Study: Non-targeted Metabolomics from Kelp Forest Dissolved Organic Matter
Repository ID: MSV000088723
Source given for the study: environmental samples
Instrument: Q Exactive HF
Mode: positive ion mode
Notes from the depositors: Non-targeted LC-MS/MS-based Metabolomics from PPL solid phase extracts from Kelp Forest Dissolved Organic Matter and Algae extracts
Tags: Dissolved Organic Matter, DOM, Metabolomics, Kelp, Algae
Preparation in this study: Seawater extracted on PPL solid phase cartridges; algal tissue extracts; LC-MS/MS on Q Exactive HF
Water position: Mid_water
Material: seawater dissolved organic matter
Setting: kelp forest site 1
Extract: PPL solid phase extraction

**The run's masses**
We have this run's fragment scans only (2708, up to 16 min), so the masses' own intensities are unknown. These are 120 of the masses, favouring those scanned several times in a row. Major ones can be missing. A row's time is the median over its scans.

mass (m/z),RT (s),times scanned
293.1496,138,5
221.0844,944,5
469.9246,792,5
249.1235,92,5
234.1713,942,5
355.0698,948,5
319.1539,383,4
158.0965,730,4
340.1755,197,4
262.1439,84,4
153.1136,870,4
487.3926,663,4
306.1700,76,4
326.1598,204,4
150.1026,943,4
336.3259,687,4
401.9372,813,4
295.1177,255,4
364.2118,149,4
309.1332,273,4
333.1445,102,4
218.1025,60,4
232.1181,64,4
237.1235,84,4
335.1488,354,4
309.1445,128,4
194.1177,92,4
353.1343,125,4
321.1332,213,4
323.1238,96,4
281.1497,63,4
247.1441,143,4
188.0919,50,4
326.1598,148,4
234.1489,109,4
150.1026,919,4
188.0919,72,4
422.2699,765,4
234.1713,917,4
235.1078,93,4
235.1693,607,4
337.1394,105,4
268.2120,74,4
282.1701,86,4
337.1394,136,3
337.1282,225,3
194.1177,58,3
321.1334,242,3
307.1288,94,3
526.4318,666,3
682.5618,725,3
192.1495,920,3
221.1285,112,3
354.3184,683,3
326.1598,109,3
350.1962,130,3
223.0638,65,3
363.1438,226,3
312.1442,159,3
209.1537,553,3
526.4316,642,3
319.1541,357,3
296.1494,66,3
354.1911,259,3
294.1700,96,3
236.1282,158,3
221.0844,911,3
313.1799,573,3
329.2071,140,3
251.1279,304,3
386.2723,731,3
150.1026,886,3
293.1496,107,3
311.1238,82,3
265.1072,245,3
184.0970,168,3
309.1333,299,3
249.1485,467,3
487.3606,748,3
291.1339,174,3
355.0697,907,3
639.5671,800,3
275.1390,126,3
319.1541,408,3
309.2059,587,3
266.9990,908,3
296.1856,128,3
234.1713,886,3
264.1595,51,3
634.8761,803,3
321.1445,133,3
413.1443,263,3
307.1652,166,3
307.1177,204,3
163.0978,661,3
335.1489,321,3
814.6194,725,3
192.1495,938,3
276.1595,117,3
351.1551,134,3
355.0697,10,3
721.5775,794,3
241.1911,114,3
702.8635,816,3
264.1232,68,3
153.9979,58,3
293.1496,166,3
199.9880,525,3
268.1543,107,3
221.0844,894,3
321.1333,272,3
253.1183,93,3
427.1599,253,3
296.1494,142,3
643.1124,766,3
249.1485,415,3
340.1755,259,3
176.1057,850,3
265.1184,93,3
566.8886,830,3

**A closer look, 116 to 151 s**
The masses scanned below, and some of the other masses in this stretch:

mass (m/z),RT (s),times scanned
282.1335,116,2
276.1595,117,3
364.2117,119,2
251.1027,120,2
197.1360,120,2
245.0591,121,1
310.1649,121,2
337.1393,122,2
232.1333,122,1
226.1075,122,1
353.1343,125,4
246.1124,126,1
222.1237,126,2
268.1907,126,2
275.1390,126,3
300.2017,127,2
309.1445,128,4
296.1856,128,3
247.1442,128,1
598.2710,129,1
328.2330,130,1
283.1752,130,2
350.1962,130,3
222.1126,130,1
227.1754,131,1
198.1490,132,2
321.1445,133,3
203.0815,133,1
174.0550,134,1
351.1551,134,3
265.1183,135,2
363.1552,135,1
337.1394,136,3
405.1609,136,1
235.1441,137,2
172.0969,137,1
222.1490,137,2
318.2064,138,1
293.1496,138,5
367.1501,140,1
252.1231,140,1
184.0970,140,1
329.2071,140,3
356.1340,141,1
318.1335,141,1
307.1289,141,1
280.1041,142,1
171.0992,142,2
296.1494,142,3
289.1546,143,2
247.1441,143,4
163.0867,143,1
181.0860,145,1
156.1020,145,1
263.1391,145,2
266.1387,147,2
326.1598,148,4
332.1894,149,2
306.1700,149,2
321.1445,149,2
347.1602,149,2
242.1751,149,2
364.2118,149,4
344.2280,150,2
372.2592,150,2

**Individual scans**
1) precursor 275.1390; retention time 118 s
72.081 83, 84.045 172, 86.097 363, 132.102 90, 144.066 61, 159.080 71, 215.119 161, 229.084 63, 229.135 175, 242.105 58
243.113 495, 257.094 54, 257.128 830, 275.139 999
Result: Composition C15H19N2O3+; not identified further. Estimated probability 0.95.
Peaks:
- 72.081 C4H10N+
- 84.045 C4H6NO+ (loss of C11H13NO2)
- 86.097 C5H12N+ (loss of C10H7NO3)
- 132.102 C6H14NO2+ (loss of C9H5NO)
- 144.066 C6H10NO3+ (loss of C9H9N)
- 159.080 C11H11O+ (loss of C4H8N2O2)
- 215.119 C13H15N2O+ (loss of C2H4O2)
- 243.113 C14H15N2O2+ (loss of CH4O)
- 257.128 C15H17N2O2+ (loss of H2O)
- 275.139 C15H19N2O3+ (precursor)

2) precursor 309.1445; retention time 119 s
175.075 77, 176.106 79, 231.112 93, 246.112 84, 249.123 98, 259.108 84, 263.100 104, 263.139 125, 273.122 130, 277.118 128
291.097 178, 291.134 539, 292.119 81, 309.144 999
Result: Composition C15H21N2O5+; not identified further. Estimated probability 0.99.
Peaks:
- 176.106 C11H14NO+ (loss of C4H7NO4)
- 246.112 C14H16NO3+ (loss of CH5NO2)
- 259.108 C14H15N2O3+
- 263.139 C14H19N2O3+ (loss of CH2O2)
- 277.118 C14H17N2O4+ (loss of CH4O)
- 291.134 C15H19N2O4+ (loss of H2O)
- 292.119 C15H18NO5+ (loss of NH3)
- 309.144 C15H21N2O5+ (precursor)

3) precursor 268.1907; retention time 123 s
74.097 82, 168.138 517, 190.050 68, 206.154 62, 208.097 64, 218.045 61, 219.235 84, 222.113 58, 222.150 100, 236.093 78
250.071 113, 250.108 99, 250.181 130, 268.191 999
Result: Composition C15H26NO3+; not identified further. Estimated probability 1.00.
Peaks:
- 74.097 C4H12N+ (loss of C11H14O3)
- 168.138 C10H18NO+ (loss of C5H8O2)
- 206.154 C13H20NO+ (loss of C2H6O2)
- 222.150 C13H20NO2+ (loss of C2H6O)
- 250.181 C15H24NO2+ (loss of H2O)
- 268.191 C15H26NO3+ (precursor)

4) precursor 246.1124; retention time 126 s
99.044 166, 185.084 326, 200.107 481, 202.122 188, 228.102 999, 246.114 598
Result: Composition C14H16NO3+; not identified further. Estimated probability 1.00.
Peaks:
- 99.044 C5H7O2+ (loss of C9H9NO)
- 185.084 C12H11NO+•
- 200.107 C13H14NO+ (loss of CH2O2)
- 202.122 C13H16NO+ (loss of CO2)
- 228.102 C14H14NO2+ (loss of H2O)
- 246.114 C14H16NO3+ (precursor)

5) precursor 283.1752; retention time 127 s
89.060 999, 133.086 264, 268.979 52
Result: [M+H]+ of C12H26O7, probably Hexaethylene glycol, OCCOCCOCCOCCOCCOCCO. Estimated probability 0.82. Likely class: Organooxygen compounds.
Peaks:
- 89.060 C4H9O2+ (*CCOCCO)
- 133.086 C6H13O3+ (*CCOCCOCCO)
Chance of each structure for C12H26O7 [M+H]+:
- Hexaethylene glycol, OCCOCCOCCOCCOCCOCCO 0.82
- other 0.18

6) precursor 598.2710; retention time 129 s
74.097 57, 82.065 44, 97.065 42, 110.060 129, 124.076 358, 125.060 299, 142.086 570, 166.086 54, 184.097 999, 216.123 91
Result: Best ion formula, uncertain: C25H44NO15+. Estimated probability 0.54.
Peaks:
- 74.097 C4H12N+
- 82.065 C5H8N+
- 97.065 C6H9O+
- 110.060 C6H8NO+
- 124.076 C7H10NO+
- 125.060 C7H9O2+
- 142.086 C7H12NO2+
- 166.086 C9H12NO2+
- 184.097 C9H14NO3+
- 216.123 C10H18NO4+

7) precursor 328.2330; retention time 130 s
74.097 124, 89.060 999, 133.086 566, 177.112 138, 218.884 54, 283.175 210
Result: Ion C14H34NO7+, likely [M+NH4]+ of C14H30O7; structure open. Estimated probability 0.92. Likely class: Organooxygen compounds.
Peaks:
- 89.060 C4H9O2+
- 133.086 C6H13O3+
- 177.112 C8H17O4+
- 283.175 C12H27O7+ (loss of C2H7N)
Chance of each structure for C14H30O7 [M+NH4]+:
- CCOCCOCCOCCOCCOCCOCCO 0.48
- CCC(O)COCCOCCOCCOCCOCCO 0.03
- other 0.49

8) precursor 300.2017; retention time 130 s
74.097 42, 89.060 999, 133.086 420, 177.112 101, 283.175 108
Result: Comes out with scan 5, and together they fit one molecule, C12H26O7, as [M+H]+ there and [M+NH4]+ here. Hexaethylene glycol, OCCOCCOCCOCCOCCOCCO; C12H26O7, [M+NH4]+. No standard was run. Estimated probability 0.93. Likely class: Organooxygen compounds.
Peaks:
- 89.060 C4H9O2+ (*CCOCCO)
- 133.086 C6H13O3+ (*CCOCCOCCO)
- 283.175 C12H27O7+ (loss of NH3)
Chance of each structure for C12H26O7 [M+NH4]+:
- Hexaethylene glycol, OCCOCCOCCOCCOCCOCCO 0.93
- other 0.07

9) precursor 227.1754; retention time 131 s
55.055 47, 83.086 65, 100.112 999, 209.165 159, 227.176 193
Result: Composition C12H23N2O2+; not identified further. Estimated probability 1.00.
Peaks:
- 55.055 C4H7+ (loss of C8H16N2O2)
- 83.086 C6H11+ (loss of C6H12N2O2)
- 100.112 C6H14N+ (loss of C6H9NO2)
- 209.165 C12H21N2O+ (loss of H2O)
- 227.176 C12H23N2O2+ (precursor)

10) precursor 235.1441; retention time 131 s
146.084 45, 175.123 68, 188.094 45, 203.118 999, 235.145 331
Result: Composition C13H19N2O2+; not identified further. Estimated probability 1.00.
Peaks:
- 175.123 C11H15N2+ (loss of C2H4O2)
- 203.118 C12H15N2O+ (loss of CH4O)
- 235.145 C13H19N2O2+ (precursor)

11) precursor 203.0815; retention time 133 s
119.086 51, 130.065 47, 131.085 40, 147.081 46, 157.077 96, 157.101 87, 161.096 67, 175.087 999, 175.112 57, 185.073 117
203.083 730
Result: Composition C11H11N2O2+; not identified further. Estimated probability 1.00.
Peaks:
- 119.086 C9H11+ (loss of C2N2O2)
- 130.065 C9H8N+ (loss of C2H3NO2)
- 131.085 C10H11+ (loss of CN2O2)
- 147.081 C10H11O+ (loss of CN2O)
- 157.077 C10H9N2+ (loss of CH2O2)
- 175.087 C10H11N2O+ (loss of CO)
- 203.083 C11H11N2O2+ (precursor)

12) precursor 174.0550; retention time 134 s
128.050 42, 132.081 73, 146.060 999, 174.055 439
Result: Composition C10H8NO2+; not identified further. Estimated probability 1.00.
Peaks:
- 128.050 C9H6N+ (loss of CH2O2)
- 146.060 C9H8NO+ (loss of CO)
- 174.055 C10H8NO2+ (precursor)

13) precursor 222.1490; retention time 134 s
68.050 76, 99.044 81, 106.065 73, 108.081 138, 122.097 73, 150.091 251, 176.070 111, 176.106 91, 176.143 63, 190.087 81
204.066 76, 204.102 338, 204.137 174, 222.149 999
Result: Composition C13H20NO2+; not identified further. Estimated probability 1.00.
Peaks:
- 68.050 C4H6N+ (loss of C9H14O2)
- 99.044 C5H7O2+ (loss of C8H13N)
- 106.065 C7H8N+ (loss of C6H12O2)
- 108.081 C7H10N+ (loss of C6H10O2)
- 122.097 C8H12N+ (loss of C5H8O2)
- 150.091 C9H12NO+ (loss of C4H8O)
- 176.143 C12H18N+ (loss of CH2O2)
- 222.149 C13H20NO2+ (precursor)

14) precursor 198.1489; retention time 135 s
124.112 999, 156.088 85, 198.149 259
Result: Composition C11H20NO2+; not identified further. Estimated probability 0.95.
Peaks:
- 124.112 C8H14N+ (loss of C3H6O2)
- 198.149 C11H20NO2+ (precursor)

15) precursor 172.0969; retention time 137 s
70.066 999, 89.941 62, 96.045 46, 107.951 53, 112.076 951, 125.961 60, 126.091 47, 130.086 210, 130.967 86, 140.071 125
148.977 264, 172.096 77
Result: Ion C8H14NO3+, likely [M+H]+ of C8H13NO3; structure open. Estimated probability 0.75.
Peaks:
- 70.066 C4H8N+ (loss of C4H6O3)
- 96.045 C5H6NO+ (loss of C3H8O2)
- 112.076 C6H10NO+ (loss of C2H4O2)
- 126.091 C7H12NO+ (loss of CH2O2)
- 130.086 C6H12NO2+ (loss of C2H2O)
- 140.071 C7H10NO2+ (loss of CH4O)
- 172.096 C8H14NO3+ (precursor)

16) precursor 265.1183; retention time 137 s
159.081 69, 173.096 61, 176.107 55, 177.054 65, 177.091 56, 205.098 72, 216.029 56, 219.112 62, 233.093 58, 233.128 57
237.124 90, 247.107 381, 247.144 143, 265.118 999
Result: Composition C13H17N2O4+; not identified further. Estimated probability 0.97.
Peaks:
- 159.081 C11H11O+ (loss of C2H6N2O3)
- 173.096 C12H13O+ (loss of CH4N2O3)
- 176.107 C11H14NO+ (loss of C2H3NO3)
- 177.054 C10H9O3+ (loss of C3H8N2O)
- 177.091 C11H13O2+ (loss of C2H4N2O2)
- 205.098 C11H13N2O2+ (loss of C2H4O2)
- 233.093 C12H13N2O3+ (loss of CH4O)
- 237.124 C12H17N2O3+ (loss of CO)
- 247.107 C13H15N2O3+ (loss of H2O)
- 265.118 C13H17N2O4+ (precursor)

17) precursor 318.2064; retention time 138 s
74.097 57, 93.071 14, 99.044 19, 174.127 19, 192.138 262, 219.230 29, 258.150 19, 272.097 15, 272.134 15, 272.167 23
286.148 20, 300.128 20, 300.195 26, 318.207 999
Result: Composition C19H28NO3+; not identified further. Estimated probability 0.93.
Peaks:
- 74.097 C4H12N+
- 93.071 C7H9+
- 99.044 C5H7O2+
- 174.127 C12H16N+ (loss of C7H12O3)
- 192.138 C12H18NO+ (loss of C7H10O2)
- 258.150 C16H20NO2+ (loss of C3H8O)
- 318.207 C19H28NO3+ (precursor)

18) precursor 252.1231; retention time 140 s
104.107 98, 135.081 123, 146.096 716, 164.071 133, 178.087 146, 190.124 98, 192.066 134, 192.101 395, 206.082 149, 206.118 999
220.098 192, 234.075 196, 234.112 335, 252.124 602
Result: Ion C13H18NO4+, likely [M+H]+ of C13H17NO4; structure open. Estimated probability 0.97. Likely class: Carboxylic acids and derivatives.
Peaks:
- 104.107 C5H14NO+ (loss of C8H4O3)
- 135.081 C9H11O+ (loss of C4H7NO3)
- 146.096 C10H12N+ (loss of C3H6O4)
- 164.071 C9H10NO2+ (loss of C4H8O2)
- 178.087 C10H12NO2+ (loss of C3H6O2)
- 190.124 C12H16NO+ (loss of CH2O3)
- 192.066 C10H10NO3+ (loss of C3H8O)
- 192.101 C11H14NO2+ (loss of C2H4O2)
- 206.082 C11H12NO3+ (loss of C2H6O)
- 206.118 C12H16NO2+ (loss of CH2O2)
- 220.098 C12H14NO3+ (loss of CH4O)
- 234.112 C13H16NO3+ (loss of H2O)
- 252.124 C13H18NO4+ (precursor)

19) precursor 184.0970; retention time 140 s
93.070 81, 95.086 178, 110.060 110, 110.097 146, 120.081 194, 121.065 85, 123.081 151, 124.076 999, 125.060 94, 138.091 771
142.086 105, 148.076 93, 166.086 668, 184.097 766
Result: Composition C9H14NO3+; not identified further. Estimated probability 1.00.
Peaks:
- 93.070 C7H9+ (loss of C2H5NO3)
- 95.086 C7H11+ (loss of C2H3NO3)
- 110.060 C6H8NO+ (loss of C3H6O2)
- 110.097 C7H12N+ (loss of C2H2O3)
- 120.081 C8H10N+ (loss of CH2O2 + H2O)
- 121.065 C8H9O+ (loss of CH5NO2)
- 123.081 C8H11O+ (loss of CH3NO2)
- 124.076 C7H10NO+ (loss of C2H4O2)
- 125.060 C7H9O2+ (loss of C2H5NO)
- 138.091 C8H12NO+ (loss of CH2O2)
- 142.086 C7H12NO2+ (loss of C2H2O)
- 148.076 C9H10NO+ (loss of 2 H2O)
- 166.086 C9H12NO2+ (loss of H2O)
- 184.097 C9H14NO3+ (precursor)

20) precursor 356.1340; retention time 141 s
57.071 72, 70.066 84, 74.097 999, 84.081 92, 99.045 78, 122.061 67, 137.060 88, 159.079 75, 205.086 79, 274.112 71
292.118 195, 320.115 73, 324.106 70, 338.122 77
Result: Best ion formula, uncertain: C16H22NO8+. Estimated probability 0.81.
Peaks:
- 57.071 C4H9+
- 70.066 C4H8N+
- 74.097 C4H12N+
- 84.081 C5H10N+
- 99.045 C5H7O2+
- 122.061 C7H8NO+
- 137.060 C8H9O2+
- 205.086 C12H13O3+ (loss of C4H9NO5)
- 292.118 C15H18NO5+ (loss of CH2O2 + H2O)
- 320.115 C16H18NO6+ (loss of 2 H2O)

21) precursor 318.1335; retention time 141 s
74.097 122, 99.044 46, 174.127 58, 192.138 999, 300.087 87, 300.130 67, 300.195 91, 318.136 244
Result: Best ion formula, uncertain: C17H20NO5+. May be an in-source fragment.

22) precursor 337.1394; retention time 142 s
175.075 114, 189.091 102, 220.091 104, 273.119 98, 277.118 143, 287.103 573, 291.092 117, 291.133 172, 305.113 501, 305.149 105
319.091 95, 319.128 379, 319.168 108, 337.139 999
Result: Composition C16H21N2O6+; not identified further. Estimated probability 0.95.
Peaks:
- 175.075 C11H11O2+ (loss of C5H10N2O4)
- 189.091 C12H13O2+ (loss of C4H8N2O4)
- 277.118 C14H17N2O4+ (loss of C2H4O2)
- 287.103 C15H15N2O4+
- 305.113 C15H17N2O5+ (loss of CH4O)
- 337.139 C16H21N2O6+ (precursor)

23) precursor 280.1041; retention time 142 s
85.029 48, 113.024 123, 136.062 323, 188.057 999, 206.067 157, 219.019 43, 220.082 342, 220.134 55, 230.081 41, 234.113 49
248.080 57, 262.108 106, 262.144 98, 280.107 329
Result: Ion C11H14N5O4+, likely [M+H]+ of C11H13N5O4; structure open. Estimated probability 0.95. Likely class: Carboxylic acids and derivatives.
Peaks:
- 85.029 C4H5O2+ (loss of C7H9N5O2)
- 113.024 C5H5O3+ (loss of C6H9N5O)
- 136.062 C5H6N5+ (loss of C6H8O4)
- 188.057 C8H6N5O+ (loss of C3H8O3)
- 280.107 C11H14N5O4+ (precursor)
Chance of each structure for C11H13N5O4 [M+H]+:
- COC(=O)CC(Nc1ncnc2nc[nH]c12)C(=O)OC (in silico) 0.17
- other 0.83

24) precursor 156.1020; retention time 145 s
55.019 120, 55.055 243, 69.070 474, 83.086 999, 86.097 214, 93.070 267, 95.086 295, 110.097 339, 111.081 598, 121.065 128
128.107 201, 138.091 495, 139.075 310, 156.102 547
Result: Composition C8H14NO2+; not identified further. Estimated probability 1.00.
Peaks:
- 55.019 C3H3O+ (loss of C5H11NO)
- 55.055 C4H7+ (loss of C4H7NO2)
- 69.070 C5H9+ (loss of C3H5NO2)
- 83.086 C6H11+ (loss of C2H3NO2)
- 86.097 C5H12N+ (loss of C3H2O2)
- 93.070 C7H9+ (loss of CH5NO2)
- 95.086 C7H11+ (loss of CH3NO2)
- 110.097 C7H12N+ (loss of CH2O2)
- 111.081 C7H11O+ (loss of CH3NO)
- 121.065 C8H9O+ (loss of H2O + NH3)
- 128.107 C7H14NO+ (loss of CO)
- 138.091 C8H12NO+ (loss of H2O)
- 139.075 C8H11O2+ (loss of NH3)
- 156.102 C8H14NO2+ (precursor)

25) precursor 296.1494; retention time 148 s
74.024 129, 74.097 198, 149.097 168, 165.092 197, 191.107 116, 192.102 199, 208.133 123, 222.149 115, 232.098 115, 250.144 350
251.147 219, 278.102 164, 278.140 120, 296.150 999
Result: Ion C15H22NO5+, likely [M+H]+ of C15H21NO5; structure open. Estimated probability 0.93.
Peaks:
- 74.024 C2H4NO2+
- 74.097 C4H12N+
- 149.097 C10H13O+ (loss of C5H9NO4)
- 165.092 C10H13O2+ (loss of C5H9NO3)
- 191.107 C12H15O2+ (loss of C3H7NO3)
- 192.102 C11H14NO2+ (loss of C4H8O3)
- 208.133 C12H18NO2+ (loss of C3H4O3)
- 222.149 C13H20NO2+ (loss of C2H2O3)
- 250.144 C14H20NO3+ (loss of CH2O2)
- 278.140 C15H20NO4+ (loss of H2O)
- 296.150 C15H22NO5+ (precursor)

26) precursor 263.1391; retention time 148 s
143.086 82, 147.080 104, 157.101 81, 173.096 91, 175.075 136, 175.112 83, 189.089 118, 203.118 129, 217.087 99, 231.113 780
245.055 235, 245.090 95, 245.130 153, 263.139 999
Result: Composition C14H19N2O3+; not identified further. Estimated probability 0.98.
Peaks:
- 143.086 C11H11+ (loss of C3H8N2O3)
- 147.080 C10H11O+ (loss of C4H8N2O2)
- 157.101 C12H13+ (loss of C2H6N2O3)
- 173.096 C12H13O+ (loss of C2H6N2O2)
- 175.112 C12H15O+ (loss of C2H4N2O2)
- 203.118 C12H15N2O+ (loss of C2H4O2)
- 217.087 C13H13O3+ (loss of CH6N2)
- 231.113 C13H15N2O2+ (loss of CH4O)
- 263.139 C14H19N2O3+ (precursor)

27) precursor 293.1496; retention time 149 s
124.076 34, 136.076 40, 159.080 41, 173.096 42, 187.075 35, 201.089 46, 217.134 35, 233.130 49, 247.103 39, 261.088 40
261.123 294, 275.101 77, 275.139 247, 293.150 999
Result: Composition C15H21N2O4+; not identified further. Estimated probability 0.98.
Peaks:
- 124.076 C7H10NO+ (loss of C8H11NO3)
- 136.076 C8H10NO+ (loss of C7H11NO3)
- 159.080 C11H11O+ (loss of C4H10N2O3)
- 173.096 C12H13O+ (loss of C3H8N2O3)
- 187.075 C12H11O2+ (loss of C3H10N2O2)
- 217.134 C13H17N2O+ (loss of C2H4O3)
- 233.130 C13H17N2O2+ (loss of C2H4O2)
- 261.123 C14H17N2O3+ (loss of CH4O)
- 275.139 C15H19N2O3+ (loss of H2O)
- 293.150 C15H21N2O4+ (precursor)

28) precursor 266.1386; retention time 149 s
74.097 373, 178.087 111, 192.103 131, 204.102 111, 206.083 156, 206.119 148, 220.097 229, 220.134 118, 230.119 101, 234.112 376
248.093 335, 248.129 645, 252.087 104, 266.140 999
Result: Composition C14H20NO4+; not identified further. Estimated probability 1.00.
Peaks:
- 74.097 C4H12N+ (loss of C10H8O4)
- 178.087 C10H12NO2+ (loss of C4H8O2)
- 192.103 C11H14NO2+ (loss of C3H6O2)
- 204.102 C12H14NO2+ (loss of C2H6O2)
- 206.083 C11H12NO3+ (loss of C3H8O)
- 220.097 C12H14NO3+ (loss of C2H6O)
- 220.134 C13H18NO2+ (loss of CH2O2)
- 230.119 C14H16NO2+ (loss of 2 H2O)
- 234.112 C13H16NO3+ (loss of CH4O)
- 248.129 C14H18NO3+ (loss of H2O)
- 266.140 C14H20NO4+ (precursor)

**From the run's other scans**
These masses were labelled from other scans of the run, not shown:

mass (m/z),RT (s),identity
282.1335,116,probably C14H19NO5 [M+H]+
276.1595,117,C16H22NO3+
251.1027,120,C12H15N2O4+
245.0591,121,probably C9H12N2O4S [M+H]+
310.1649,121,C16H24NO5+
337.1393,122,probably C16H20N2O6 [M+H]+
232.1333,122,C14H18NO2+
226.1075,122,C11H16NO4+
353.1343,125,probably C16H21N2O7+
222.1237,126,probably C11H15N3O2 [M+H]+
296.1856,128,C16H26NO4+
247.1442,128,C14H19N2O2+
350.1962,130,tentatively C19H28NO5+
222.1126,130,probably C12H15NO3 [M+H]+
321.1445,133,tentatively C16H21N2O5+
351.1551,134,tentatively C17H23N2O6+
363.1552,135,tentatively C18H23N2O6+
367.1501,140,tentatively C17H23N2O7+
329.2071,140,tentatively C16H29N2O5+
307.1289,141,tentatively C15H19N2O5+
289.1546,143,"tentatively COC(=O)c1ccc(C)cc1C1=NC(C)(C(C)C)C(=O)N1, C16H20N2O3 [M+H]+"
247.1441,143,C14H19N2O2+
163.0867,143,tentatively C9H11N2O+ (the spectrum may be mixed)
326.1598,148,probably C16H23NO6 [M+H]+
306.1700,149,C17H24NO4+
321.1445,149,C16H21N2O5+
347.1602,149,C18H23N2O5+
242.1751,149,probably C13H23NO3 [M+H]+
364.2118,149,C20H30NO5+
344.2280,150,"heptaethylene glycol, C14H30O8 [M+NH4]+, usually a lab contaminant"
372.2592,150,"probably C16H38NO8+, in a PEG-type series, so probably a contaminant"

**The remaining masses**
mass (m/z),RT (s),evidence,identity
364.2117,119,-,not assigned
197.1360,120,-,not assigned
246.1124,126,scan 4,C14H16NO3+
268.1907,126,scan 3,C15H26NO3+
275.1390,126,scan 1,C15H19N2O3+
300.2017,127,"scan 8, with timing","probably [M+NH4]+ of the molecule that gives 283.1752 (likely Hexaethylene glycol), usually a lab contaminant"
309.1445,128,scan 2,C15H21N2O5+
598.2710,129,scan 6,tentatively C25H44NO15+
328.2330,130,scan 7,"probably C14H30O7 [M+NH4]+, in a PEG-type series, so probably a contaminant"
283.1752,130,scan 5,"likely Hexaethylene glycol, C12H26O7 [M+H]+, usually a lab contaminant"
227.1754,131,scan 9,C12H23N2O2+
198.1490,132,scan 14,C11H20NO2+
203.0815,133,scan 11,C11H11N2O2+
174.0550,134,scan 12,C10H8NO2+
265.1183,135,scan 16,C13H17N2O4+
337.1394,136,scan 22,C16H21N2O6+
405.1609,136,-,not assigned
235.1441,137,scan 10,C13H19N2O2+
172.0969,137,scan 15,probably C8H13NO3 [M+H]+
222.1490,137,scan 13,C13H20NO2+
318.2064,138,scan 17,C19H28NO3+
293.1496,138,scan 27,C15H21N2O4+
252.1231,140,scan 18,probably C13H17NO4 [M+H]+
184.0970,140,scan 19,C9H14NO3+
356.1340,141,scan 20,tentatively C16H22NO8+
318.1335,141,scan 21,tentatively C17H20NO5+
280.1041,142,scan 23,probably C11H13N5O4 [M+H]+
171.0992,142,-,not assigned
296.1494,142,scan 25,probably C15H21NO5 [M+H]+
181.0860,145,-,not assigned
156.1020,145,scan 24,C8H14NO2+
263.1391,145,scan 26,C14H19N2O3+
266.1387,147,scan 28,C14H20NO4+
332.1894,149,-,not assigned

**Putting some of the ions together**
- At 130 s, 2 masses probably come from one molecule, likely Hexaethylene glycol (C12H26O7), usually a lab contaminant: 283.1752 [M+H]+ and 300.2017 [M+NH4]+.